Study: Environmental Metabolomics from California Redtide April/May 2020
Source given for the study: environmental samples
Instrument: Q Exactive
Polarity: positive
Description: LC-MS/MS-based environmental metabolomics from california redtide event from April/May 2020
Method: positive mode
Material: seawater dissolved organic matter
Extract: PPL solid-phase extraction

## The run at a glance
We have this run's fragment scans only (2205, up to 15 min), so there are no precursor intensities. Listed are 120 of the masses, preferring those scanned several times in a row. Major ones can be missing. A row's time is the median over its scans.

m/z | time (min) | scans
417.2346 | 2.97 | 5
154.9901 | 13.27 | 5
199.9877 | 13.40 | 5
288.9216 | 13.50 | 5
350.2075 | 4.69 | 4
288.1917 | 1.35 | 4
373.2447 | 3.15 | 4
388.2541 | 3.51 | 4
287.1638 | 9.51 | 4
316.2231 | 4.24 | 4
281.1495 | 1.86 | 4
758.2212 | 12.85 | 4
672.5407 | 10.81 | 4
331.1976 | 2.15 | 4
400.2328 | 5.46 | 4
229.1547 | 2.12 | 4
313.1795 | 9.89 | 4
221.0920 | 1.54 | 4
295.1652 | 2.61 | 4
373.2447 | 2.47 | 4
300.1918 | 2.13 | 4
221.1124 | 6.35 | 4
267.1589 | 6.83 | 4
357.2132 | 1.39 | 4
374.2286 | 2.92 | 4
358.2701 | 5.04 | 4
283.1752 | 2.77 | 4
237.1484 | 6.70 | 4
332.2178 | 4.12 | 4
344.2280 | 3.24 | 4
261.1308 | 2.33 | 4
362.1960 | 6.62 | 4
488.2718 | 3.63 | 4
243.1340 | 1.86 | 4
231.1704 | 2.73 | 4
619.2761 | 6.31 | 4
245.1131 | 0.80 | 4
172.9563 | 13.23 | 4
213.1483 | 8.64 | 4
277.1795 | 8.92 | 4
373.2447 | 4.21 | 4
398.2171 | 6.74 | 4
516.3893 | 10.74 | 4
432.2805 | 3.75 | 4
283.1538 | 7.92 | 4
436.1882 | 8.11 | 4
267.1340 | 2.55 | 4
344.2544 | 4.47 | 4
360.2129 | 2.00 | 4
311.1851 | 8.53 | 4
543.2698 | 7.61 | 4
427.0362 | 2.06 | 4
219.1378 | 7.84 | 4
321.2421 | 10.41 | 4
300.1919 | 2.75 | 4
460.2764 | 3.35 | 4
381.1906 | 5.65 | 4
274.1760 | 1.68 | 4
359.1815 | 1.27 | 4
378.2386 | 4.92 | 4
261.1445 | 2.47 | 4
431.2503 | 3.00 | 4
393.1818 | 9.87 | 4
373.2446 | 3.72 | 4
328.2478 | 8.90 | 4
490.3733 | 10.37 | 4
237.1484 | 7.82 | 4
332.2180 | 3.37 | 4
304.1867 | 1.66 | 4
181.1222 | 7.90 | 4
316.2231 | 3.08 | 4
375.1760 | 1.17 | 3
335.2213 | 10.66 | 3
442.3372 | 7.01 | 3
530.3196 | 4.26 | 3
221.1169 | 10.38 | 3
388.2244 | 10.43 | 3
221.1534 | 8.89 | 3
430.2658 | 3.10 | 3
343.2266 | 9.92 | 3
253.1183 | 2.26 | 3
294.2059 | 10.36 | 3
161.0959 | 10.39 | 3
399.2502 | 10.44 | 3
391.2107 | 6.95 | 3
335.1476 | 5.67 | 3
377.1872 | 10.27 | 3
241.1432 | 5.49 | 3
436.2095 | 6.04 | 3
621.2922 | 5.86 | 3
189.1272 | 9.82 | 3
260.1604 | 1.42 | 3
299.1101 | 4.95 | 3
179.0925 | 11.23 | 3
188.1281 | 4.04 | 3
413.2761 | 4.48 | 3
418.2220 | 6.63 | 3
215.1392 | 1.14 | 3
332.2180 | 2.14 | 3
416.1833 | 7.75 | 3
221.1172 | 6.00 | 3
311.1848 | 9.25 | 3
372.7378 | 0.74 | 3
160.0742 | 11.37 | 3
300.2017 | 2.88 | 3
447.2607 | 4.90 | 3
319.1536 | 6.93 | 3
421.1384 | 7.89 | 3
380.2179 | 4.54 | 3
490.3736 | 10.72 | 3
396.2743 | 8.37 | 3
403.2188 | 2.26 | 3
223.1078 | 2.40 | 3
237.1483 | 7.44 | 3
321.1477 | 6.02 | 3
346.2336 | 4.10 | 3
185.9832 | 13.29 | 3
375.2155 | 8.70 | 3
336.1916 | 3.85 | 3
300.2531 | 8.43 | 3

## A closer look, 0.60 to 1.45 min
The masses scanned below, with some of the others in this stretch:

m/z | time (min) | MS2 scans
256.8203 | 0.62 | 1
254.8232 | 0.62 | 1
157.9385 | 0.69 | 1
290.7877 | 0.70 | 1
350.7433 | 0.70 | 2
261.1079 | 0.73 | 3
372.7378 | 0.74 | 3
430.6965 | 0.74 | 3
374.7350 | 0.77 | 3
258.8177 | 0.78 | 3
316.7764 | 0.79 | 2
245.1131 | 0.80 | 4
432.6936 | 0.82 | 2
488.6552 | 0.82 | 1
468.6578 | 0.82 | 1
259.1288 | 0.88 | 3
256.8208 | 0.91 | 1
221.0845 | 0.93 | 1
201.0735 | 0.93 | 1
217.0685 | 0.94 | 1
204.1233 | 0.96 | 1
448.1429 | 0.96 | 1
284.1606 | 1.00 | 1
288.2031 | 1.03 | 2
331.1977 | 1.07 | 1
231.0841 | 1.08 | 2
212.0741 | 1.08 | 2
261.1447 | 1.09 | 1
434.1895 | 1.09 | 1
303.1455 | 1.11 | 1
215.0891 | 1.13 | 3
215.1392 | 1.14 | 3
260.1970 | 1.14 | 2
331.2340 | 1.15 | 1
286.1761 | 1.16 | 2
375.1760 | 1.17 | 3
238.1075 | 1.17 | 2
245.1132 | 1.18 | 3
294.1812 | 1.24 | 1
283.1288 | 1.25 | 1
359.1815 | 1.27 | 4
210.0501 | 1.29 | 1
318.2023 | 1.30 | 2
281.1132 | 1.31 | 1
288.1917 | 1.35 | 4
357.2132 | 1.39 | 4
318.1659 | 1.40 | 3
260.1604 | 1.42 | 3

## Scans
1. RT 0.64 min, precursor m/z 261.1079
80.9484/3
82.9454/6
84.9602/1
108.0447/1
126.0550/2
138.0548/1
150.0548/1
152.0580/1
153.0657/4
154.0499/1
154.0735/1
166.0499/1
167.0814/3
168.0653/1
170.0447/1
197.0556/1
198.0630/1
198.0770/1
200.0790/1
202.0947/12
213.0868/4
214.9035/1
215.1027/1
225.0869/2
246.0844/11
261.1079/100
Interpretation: C10H17N2O6+; most likely C10H16N2O6 as [M+H]+. No structure assigned. Likely class: Carboxylic acids and derivatives.
Annotated peaks: 108.0447 = C6H6NO+; 126.0550 = C6H8NO2+; 138.0548 = C7H8NO2+; 150.0548 = C8H8NO2+; 153.0657 = C7H9N2O2+; 154.0499 = C7H8NO3+; 154.0735 = C7H10N2O2+•; 166.0499 = C8H8NO3+; 167.0814 = C8H11N2O2+ (loss of C2H6O4); 168.0653 = C8H10NO3+ (loss of C2H7NO3); 170.0447 = C7H8NO4+ (loss of C3H9NO2); 197.0556 = C8H9N2O4+; 198.0770 = C9H12NO4+ (loss of CH5NO2); 213.0868 = C9H13N2O4+ (loss of CH4O2); 215.1027 = C9H15N2O4+ (loss of CH2O2); 225.0869 = C10H13N2O4+ (loss of 2 H2O); 246.0844 = C9H14N2O6+•; 261.1079 = precursor
Possible structures for C10H16N2O6 [M+H]+ (probability): COC1=C(N)CC(O)(CO)C(O)C1=NCC(=O)O (in silico) (9%); COC1=C(N)C(O)C(O)(CO)CC1=NCC(=O)O (in silico) (4%); none of these (87%)

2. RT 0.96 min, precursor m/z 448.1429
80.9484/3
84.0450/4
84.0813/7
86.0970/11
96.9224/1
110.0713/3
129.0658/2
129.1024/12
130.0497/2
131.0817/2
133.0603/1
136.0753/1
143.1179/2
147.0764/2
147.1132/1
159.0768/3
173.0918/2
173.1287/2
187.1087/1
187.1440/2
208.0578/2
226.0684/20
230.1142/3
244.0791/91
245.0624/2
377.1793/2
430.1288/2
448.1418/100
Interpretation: C16H27NNaO12+; most likely C16H27NO12 as [M+Na]+. No structure assigned.
Annotated peaks: 84.0450 = C4H6NO+; 84.0813 = C5H10N+; 86.0970 = C5H12N+; 226.0684 = C8H13NNaO5+; 244.0791 = C8H15NNaO6+; 448.1418 = precursor

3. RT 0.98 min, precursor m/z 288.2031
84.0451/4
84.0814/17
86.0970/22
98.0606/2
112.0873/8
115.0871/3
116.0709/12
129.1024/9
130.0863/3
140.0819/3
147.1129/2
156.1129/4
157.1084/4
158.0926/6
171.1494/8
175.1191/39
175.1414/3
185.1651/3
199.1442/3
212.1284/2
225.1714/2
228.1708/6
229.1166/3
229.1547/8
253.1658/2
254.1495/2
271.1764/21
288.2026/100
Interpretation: Formula C12H25N5O3, ion [M+H]+. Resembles isoleucylarginine (CCC(C)C(N)C(=O)NC(CCCN=C(N)N)C(=O)O) but not peak for peak; possibly an isomer. Belongs to Carboxylic acids and derivatives.
Annotated peaks: 84.0451 = C4H6NO+; 84.0814 = C5H10N+; 86.0970 = C5H12N+; 98.0606 = C5H8NO+; 112.0873 = C5H10N3+; 115.0871 = C5H11N2O+; 116.0709 = C5H10NO2+; 129.1024 = C6H13N2O+; 140.0819 = C6H10N3O+; 156.1129 = C7H14N3O+; 157.1084 = C6H13N4O+; 158.0926 = C6H12N3O2+; 175.1191 = C6H15N4O2+; 225.1714 = C11H21N4O+ (loss of CH5NO2); 228.1708 = C11H22N3O2+ (loss of CH4N2O); 229.1547 = C11H21N2O3+ (loss of CH5N3); 253.1658 = C12H21N4O2+ (loss of H2O + NH3); 288.2026 = precursor

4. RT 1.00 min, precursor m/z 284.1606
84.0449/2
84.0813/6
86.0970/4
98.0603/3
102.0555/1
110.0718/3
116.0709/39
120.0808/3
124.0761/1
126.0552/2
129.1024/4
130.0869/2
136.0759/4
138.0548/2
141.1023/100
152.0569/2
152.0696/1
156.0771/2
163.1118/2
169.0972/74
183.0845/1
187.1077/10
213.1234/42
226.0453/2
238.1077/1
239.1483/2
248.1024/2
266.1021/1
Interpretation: C13H22N3O4+; most likely C13H21N3O4 as [M+H]+. No structure assigned.
Annotated peaks: 84.0813 = C5H10N+; 86.0970 = C5H12N+; 116.0709 = C5H10NO2+; 141.1023 = C7H13N2O+; 169.0972 = C8H13N2O2+; 187.1077 = C8H15N2O3+ (loss of C5H7NO); 213.1234 = C10H17N2O3+ (loss of C3H5NO)
Possible structures for C13H21N3O4 [M+H]+ (probability): Ala-Pro-Pro, CC(N)C(=O)N1CCCC1C(=O)N1CCCC1C(=O)O (34%); Pro-Ala-Pro, CC(NC(=O)C1CCCN1)C(=O)N1CCCC1C(=O)O (6%); none of these (60%)

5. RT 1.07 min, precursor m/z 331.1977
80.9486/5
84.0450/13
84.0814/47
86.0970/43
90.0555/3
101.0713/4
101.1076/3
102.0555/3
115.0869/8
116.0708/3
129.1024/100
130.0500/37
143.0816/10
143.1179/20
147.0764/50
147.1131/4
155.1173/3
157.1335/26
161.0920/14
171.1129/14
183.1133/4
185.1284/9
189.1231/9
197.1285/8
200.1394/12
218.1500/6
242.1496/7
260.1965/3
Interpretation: C14H27N4O5+; most likely C14H26N4O5 as [M+H]+. No structure assigned.
Annotated peaks: 84.0450 = C4H6NO+; 84.0814 = C5H10N+; 86.0970 = C5H12N+; 101.0713 = C4H9N2O+; 115.0869 = C5H11N2O+; 129.1024 = C6H13N2O+; 130.0500 = C5H8NO3+; 143.0816 = C6H11N2O2+; 143.1179 = C7H15N2O+; 147.0764 = C5H11N2O3+; 157.1335 = C8H17N2O+; 161.0920 = C6H13N2O3+; 171.1129 = C8H15N2O2+; 185.1284 = C9H17N2O2+; 189.1231 = C8H17N2O3+; 197.1285 = C10H17N2O2+; 200.1394 = C9H18N3O2+; 218.1500 = C9H20N3O3+; 242.1496 = C11H20N3O3+ (loss of C3H7NO2)

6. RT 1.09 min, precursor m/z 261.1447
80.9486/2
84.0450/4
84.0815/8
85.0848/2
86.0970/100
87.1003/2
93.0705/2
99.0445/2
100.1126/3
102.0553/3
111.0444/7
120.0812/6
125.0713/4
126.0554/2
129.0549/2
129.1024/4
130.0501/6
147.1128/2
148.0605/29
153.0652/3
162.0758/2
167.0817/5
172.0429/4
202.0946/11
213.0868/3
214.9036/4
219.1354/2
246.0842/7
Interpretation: Tentative: Leu-Glu (C11H20N2O5, [M+H]+), CC(C)CC(N)C(=O)NC(CCC(=O)O)C(=O)O, or a close isomer. The isomer Isoleucylglutamate (CCC(C)C(N)C(=O)NC(CCC(=O)O)C(=O)O) fits about as well.
Annotated peaks: 84.0450 = C4H6NO+; 84.0815 = C5H10N+; 86.0970 = C5H12N+; 102.0553 = C4H8NO2+; 129.1024 = C6H13N2O+; 130.0501 = C5H8NO3+; 147.1128 = C6H15N2O2+; 148.0605 = C5H10NO4+; 162.0758 = C6H12NO4+ (loss of C5H9NO)

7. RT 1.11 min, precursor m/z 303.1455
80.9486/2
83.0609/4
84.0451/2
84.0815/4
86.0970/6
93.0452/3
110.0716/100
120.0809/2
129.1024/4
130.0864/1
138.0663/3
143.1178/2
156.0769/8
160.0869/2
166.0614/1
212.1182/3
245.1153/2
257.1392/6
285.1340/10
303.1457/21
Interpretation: [M+H]+ of C15H18N4O3; a weak lead is Histidinyl-Phenylalanine, NC(Cc1cnc[nH]1)C(=O)NC(Cc1ccccc1)C(=O)O or something close to it.
Annotated peaks: 83.0609 = C4H7N2+; 84.0815 = C5H10N+; 86.0970 = C5H12N+; 110.0716 = C5H8N3+; 129.1024 = C6H13N2O+; 156.0769 = C6H10N3O2+; 257.1392 = C14H17N4O+ (loss of CH2O2); 285.1340 = C15H17N4O2+ (loss of H2O); 303.1457 = precursor
Possible structures for C15H18N4O3 [M+H]+ (probability): Histidinyl-Phenylalanine, NC(Cc1cnc[nH]1)C(=O)NC(Cc1ccccc1)C(=O)O (34%); Phe-his, NC(Cc1ccccc1)C(=O)NC(Cc1cnc[nH]1)C(=O)O (5%); none of these (61%)

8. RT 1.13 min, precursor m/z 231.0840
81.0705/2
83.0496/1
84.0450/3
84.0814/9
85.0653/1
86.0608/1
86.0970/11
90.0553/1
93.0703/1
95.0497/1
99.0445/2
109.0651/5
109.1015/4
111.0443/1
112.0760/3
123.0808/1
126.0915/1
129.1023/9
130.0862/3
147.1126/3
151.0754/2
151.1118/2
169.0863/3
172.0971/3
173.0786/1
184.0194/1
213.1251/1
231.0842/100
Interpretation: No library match. No formula scored well. Low-mass fragments fit 126.0915 C7H12NO+, 112.0760 C6H10NO+, 95.0497 C6H7O+, 93.0703 C7H9+, 90.0553 C3H8NO2+, 85.0653 C5H9O+, 84.0814 C5H10N+, 84.0450 C4H6NO+, 81.0705 C6H9+. Possible markers: 84.0814 (lysine or pipecolate immonium), 84.0450 (glutamate or glutamine fragment).

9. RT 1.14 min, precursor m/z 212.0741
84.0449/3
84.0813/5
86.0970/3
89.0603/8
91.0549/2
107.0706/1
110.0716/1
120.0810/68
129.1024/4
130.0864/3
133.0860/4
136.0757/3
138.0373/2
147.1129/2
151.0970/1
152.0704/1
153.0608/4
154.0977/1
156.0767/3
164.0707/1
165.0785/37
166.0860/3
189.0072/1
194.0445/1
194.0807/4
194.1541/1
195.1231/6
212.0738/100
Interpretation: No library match. Candidate ion formulas, none certain: C10H14NO2S+ 0.80. If right, neutral C10H13NO2S, [M+H]+. Assuming C10H14NO2S+: fragment formulas: 166.0860 C9H12NO2+, 136.0757 C8H10NO+, 120.0810 C8H10N+, 84.0813 C5H10N+.

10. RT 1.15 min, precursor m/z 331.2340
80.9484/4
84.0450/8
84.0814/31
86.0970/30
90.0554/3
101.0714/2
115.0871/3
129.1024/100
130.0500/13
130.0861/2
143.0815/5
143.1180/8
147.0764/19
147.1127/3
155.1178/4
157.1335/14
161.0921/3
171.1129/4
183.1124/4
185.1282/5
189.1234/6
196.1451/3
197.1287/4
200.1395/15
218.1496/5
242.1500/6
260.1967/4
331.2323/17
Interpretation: C15H31N4O4+; most likely C15H30N4O4 as [M+H]+. No structure assigned.
Annotated peaks: 84.0450 = C4H6NO+; 84.0814 = C5H10N+; 86.0970 = C5H12N+; 129.1024 = C6H13N2O+; 130.0500 = C5H8NO3+; 143.0815 = C6H11N2O2+; 143.1180 = C7H15N2O+; 147.0764 = C5H11N2O3+; 157.1335 = C8H17N2O+; 171.1129 = C8H15N2O2+; 183.1124 = C9H15N2O2+; 185.1282 = C9H17N2O2+; 189.1234 = C8H17N2O3+; 197.1287 = C10H17N2O2+; 200.1395 = C9H18N3O2+; 218.1496 = C9H20N3O3+; 242.1500 = C11H20N3O3+ (loss of C4H11NO); 260.1967 = C12H26N3O3+ (loss of C3H5NO); 331.2323 = precursor

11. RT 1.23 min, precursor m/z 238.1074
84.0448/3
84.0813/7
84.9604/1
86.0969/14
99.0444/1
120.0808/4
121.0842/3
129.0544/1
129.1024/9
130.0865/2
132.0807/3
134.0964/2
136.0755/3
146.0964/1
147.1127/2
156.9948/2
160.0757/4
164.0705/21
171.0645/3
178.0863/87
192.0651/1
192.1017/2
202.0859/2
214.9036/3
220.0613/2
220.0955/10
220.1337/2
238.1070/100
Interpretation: C12H16NO4+; most likely C12H15NO4 as [M+H]+. No structure assigned.
Annotated peaks: 84.0813 = C5H10N+; 86.0969 = C5H12N+; 120.0808 = C8H10N+; 160.0757 = C10H10NO+ (loss of C2H6O3); 164.0705 = C9H10NO2+ (loss of C3H6O2); 178.0863 = C10H12NO2+ (loss of C2H4O2); 238.1070 = precursor

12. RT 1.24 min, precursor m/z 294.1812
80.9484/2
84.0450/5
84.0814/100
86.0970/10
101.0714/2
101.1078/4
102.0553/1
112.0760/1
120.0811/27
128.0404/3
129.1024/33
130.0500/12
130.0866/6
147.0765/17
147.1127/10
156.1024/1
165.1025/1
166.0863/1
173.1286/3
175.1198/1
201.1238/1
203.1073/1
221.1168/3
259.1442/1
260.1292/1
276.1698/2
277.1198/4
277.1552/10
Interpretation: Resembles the [M+H]+ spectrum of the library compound (NCCCCC(NC(=O)Cc1ccccc1)C(=O)O, m/z 265.1547); the precursor differs by +CH3N. 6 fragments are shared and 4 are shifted. Likely C15H23N3O3, observed as [M+H]+. The scaffold is a hypothesis.
Annotated peaks: 84.0814 = C5H10N+; 101.1078 = C5H13N2+; 112.0760 = C6H10NO+; 120.0811 = C8H10N+; 129.1024 = C6H13N2O+; 130.0866 = C6H12NO2+; 147.1127 = C6H15N2O2+; 165.1025 = C9H13N2O+; 277.1552 = C15H21N2O3+ (loss of NH3)

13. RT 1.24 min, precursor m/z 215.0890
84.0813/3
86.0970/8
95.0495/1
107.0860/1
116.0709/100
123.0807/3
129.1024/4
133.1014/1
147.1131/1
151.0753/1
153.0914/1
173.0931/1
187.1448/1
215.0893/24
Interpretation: Ion formula probably C8H16NaO5+. This ion alone may not settle the call. Much of the strong signal is not assigned to this ion.

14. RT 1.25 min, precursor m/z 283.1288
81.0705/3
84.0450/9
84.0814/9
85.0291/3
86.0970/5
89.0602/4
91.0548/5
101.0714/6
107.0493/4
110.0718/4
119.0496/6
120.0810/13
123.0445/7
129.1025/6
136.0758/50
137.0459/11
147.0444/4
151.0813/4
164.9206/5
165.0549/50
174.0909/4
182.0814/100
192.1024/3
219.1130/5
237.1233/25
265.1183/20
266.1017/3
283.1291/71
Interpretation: [M+H]+ of C13H18N2O5; a weak lead is Thr-Tyr, CC(O)C(N)C(=O)NC(Cc1ccc(O)cc1)C(=O)O or something close to it. Likely class: Carboxylic acids and derivatives.
Annotated peaks: 84.0450 = C4H6NO+; 84.0814 = C5H10N+; 86.0970 = C5H12N+; 91.0548 = C7H7+; 101.0714 = C4H9N2O+; 119.0496 = C8H7O+; 120.0810 = C8H10N+; 123.0445 = C7H7O2+; 129.1025 = C6H13N2O+; 136.0758 = C8H10NO+; 165.0549 = C9H9O3+; 182.0814 = C9H12NO3+; 219.1130 = C12H15N2O2+ (loss of CH2O2 + H2O); 237.1233 = C12H17N2O3+ (loss of CH2O2); 265.1183 = C13H17N2O4+ (loss of H2O); 283.1291 = precursor

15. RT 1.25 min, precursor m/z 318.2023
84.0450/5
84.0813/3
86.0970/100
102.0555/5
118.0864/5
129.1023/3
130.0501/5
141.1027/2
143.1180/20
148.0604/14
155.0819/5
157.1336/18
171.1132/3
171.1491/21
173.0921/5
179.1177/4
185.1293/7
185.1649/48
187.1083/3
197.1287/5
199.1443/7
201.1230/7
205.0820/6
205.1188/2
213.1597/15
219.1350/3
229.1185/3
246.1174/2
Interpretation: C14H28N3O5+; most likely C14H27N3O5 as [M+H]+. No structure assigned.
Annotated peaks: 84.0450 = C4H6NO+; 86.0970 = C5H12N+; 102.0555 = C4H8NO2+; 118.0864 = C5H12NO2+; 130.0501 = C5H8NO3+; 143.1180 = C7H15N2O+; 148.0604 = C5H10NO4+; 155.0819 = C7H11N2O2+; 157.1336 = C8H17N2O+; 171.1491 = C9H19N2O+; 173.0921 = C7H13N2O3+; 185.1293 = C9H17N2O2+; 185.1649 = C10H21N2O+; 197.1287 = C10H17N2O2+; 199.1443 = C10H19N2O2+; 201.1230 = C9H17N2O3+; 205.0820 = C7H13N2O5+; 213.1597 = C11H21N2O2+

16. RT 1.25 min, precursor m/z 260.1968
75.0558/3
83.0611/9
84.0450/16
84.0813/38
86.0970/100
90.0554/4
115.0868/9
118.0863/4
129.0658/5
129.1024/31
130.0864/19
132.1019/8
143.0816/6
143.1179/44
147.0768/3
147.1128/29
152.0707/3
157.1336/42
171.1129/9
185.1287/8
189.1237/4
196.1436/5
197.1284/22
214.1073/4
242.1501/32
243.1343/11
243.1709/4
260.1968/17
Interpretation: C12H26N3O3+; most likely C12H25N3O3 as [M+H]+. No structure assigned. Likely class: Carboxylic acids and derivatives.
Annotated peaks: 83.0611 = C4H7N2+; 84.0450 = C4H6NO+; 84.0813 = C5H10N+; 86.0970 = C5H12N+; 115.0868 = C5H11N2O+; 129.0658 = C5H9N2O2+; 129.1024 = C6H13N2O+; 130.0864 = C6H12NO2+; 132.1019 = C6H14NO2+; 143.0816 = C6H11N2O2+; 143.1179 = C7H15N2O+; 147.1128 = C6H15N2O2+; 157.1336 = C8H17N2O+; 171.1129 = C8H15N2O2+ (loss of C4H11NO); 185.1287 = C9H17N2O2+ (loss of C3H9NO); 189.1237 = C8H17N2O3+ (loss of C4H9N); 197.1284 = C10H17N2O2+; 260.1968 = precursor
Possible structures for C12H25N3O3 [M+H]+ (probability): leucyllysine, CC(C)CC(N)C(=O)NC(CCCCN)C(=O)O (13%); isoleucyl-lysine, CCC(C)C(N)C(=O)NC(CCCCN)C(=O)O (4%); none of these (83%)

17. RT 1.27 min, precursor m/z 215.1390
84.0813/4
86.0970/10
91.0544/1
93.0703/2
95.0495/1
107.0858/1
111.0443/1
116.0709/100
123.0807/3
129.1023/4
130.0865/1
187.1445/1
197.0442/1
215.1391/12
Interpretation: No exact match. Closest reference: Leucylproline, CC(C)CC(N)C(=O)N1CCCC1C(=O)O ([M+H]+ 229.1547), shifted by -14.0157 (-CH2). (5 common, 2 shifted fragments) So [M+H]+ of C10H18N2O3. The link is tentative.
Annotated peaks: 84.0813 = C5H10N+; 86.0970 = C5H12N+; 91.0544 = C7H7+; 93.0703 = C7H9+; 107.0858 = C8H11+; 111.0443 = C6H7O2+; 116.0709 = C5H10NO2+ (loss of C5H9NO); 129.1023 = C6H13N2O+ (loss of C4H6O2); 130.0865 = C6H12NO2+ (loss of C4H7NO); 215.1391 = precursor

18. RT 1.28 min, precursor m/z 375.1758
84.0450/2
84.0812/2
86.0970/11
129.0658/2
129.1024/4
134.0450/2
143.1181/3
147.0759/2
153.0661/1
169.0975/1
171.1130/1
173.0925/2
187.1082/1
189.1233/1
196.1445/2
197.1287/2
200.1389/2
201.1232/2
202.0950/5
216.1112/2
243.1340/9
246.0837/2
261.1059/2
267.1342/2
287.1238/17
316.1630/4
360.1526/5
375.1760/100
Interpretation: Ion formula probably C16H27N2O8+.
Annotated peaks: 84.0450 = C4H6NO+; 84.0812 = C5H10N+; 86.0970 = C5H12N+; 129.0658 = C5H9N2O2+; 129.1024 = C6H13N2O+; 134.0450 = C4H8NO4+; 143.1181 = C7H15N2O+; 147.0759 = C5H11N2O3+; 153.0661 = C7H9N2O2+; 169.0975 = C8H13N2O2+; 171.1130 = C8H15N2O2+; 173.0925 = C7H13N2O3+; 187.1082 = C8H15N2O3+; 189.1233 = C8H17N2O3+; 197.1287 = C10H17N2O2+; 201.1232 = C9H17N2O3+; 243.1340 = C11H19N2O4+; 267.1342 = C13H19N2O4+; 287.1238 = C12H19N2O6+ (loss of C4H8O2); 316.1630 = C14H24N2O6+•; 360.1526 = C15H24N2O8+•; 375.1760 = precursor

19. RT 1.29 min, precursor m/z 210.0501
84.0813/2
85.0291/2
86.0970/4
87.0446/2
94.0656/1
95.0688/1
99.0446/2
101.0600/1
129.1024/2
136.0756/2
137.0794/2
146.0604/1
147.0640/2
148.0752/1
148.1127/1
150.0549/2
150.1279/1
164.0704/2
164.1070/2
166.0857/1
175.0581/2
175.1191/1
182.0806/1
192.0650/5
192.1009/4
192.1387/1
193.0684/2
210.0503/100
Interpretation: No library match. No formula scored well. Low-mass fragments fit 99.0446 C5H7O2+, 87.0446 C4H7O2+, 85.0291 C4H5O2+.

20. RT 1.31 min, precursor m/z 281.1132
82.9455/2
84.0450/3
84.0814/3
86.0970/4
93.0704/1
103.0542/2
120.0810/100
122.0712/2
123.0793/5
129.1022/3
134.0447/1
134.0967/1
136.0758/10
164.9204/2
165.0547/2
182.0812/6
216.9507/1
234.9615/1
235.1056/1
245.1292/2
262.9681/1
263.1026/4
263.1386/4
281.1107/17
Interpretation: Likely H-phe-asp-oh, NC(Cc1ccccc1)C(=O)NC(CC(=O)O)C(=O)O or a close isomer (C13H16N2O5, [M+H]+). Likely class: Carboxylic acids and derivatives.
Annotated peaks: 86.0970 = C5H12N+; 120.0810 = C8H10N+; 136.0758 = C8H10NO+; 182.0812 = C9H12NO3+ (loss of C4H5NO2); 281.1107 = precursor

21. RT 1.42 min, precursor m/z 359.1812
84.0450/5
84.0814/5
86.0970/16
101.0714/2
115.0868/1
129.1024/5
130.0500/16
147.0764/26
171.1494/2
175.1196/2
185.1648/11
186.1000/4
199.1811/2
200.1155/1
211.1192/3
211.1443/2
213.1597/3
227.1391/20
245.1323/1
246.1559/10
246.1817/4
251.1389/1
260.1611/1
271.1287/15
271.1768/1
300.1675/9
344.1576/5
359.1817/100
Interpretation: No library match. Candidate ion formulas, none certain: C16H27N2O7+ 0.42. Losses from the precursor: C5H8O4 to 227.1391. Low-mass fragments fit 171.1494 C9H19N2O+, 147.0764 C5H11N2O3+, 130.0500 C5H8NO3+, 129.1024 C6H13N2O+, 101.0714 C4H9N2O+, 86.0970 C5H12N+, 84.0814 C5H10N+, 84.0450 C4H6NO+. Possible markers: 86.0970 (leucine or isoleucine immonium), 84.0814 (lysine or pipecolate immonium), 84.0450 (glutamate or glutamine fragment).

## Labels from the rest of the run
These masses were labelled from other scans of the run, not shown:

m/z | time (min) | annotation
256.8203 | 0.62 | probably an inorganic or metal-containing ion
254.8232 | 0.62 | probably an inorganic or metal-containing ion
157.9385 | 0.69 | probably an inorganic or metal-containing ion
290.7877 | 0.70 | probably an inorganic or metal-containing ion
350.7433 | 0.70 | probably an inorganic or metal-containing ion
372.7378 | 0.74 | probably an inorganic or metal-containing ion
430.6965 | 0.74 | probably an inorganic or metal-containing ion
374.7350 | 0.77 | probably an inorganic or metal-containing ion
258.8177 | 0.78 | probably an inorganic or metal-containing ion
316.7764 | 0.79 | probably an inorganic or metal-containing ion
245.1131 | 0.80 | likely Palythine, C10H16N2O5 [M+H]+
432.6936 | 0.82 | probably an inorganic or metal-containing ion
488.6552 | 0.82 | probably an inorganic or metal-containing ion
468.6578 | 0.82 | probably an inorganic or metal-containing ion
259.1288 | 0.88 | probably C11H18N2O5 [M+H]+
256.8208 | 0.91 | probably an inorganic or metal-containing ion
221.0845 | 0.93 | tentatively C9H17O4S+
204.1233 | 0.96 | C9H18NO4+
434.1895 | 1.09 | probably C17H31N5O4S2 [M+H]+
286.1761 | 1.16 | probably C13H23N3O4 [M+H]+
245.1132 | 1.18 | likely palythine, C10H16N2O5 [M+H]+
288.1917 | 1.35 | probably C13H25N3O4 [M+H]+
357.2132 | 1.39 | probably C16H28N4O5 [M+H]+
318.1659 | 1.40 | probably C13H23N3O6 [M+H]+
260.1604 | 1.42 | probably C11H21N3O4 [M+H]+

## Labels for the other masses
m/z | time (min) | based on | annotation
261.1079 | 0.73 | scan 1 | probably C10H16N2O6 [M+H]+
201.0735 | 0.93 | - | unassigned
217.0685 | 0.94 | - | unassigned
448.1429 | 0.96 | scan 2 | probably C16H27NO12 [M+Na]+
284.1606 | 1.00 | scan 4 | probably C13H21N3O4 [M+H]+
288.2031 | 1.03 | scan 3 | tentatively isoleucylarginine or an isomer, C12H25N5O3 [M+H]+
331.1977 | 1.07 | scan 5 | probably C14H26N4O5 [M+H]+
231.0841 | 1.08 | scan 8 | unassigned
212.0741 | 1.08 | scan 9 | unassigned
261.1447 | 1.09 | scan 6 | tentatively Leu-Glu or an isomer, C11H20N2O5 [M+H]+
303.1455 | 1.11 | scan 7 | tentatively Histidinyl-Phenylalanine or an isomer, C15H18N4O3 [M+H]+
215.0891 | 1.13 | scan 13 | tentatively C8H16NaO5+ (the spectrum may be mixed)
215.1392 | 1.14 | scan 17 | probably C10H18N2O3 [M+H]+
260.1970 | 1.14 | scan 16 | probably C12H25N3O3 [M+H]+
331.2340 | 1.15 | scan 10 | probably C15H30N4O4 [M+H]+
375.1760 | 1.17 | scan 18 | tentatively C16H27N2O8+
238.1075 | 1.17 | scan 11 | probably C12H15NO4 [M+H]+
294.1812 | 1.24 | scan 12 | probably C15H23N3O3 [M+H]+
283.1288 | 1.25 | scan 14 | tentatively Thr-Tyr or an isomer, C13H18N2O5 [M+H]+
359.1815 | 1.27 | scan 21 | unassigned
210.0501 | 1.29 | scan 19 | unassigned
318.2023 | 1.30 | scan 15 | probably C14H27N3O5 [M+H]+
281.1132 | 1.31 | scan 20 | likely H-phe-asp-oh or an isomer, C13H16N2O5 [M+H]+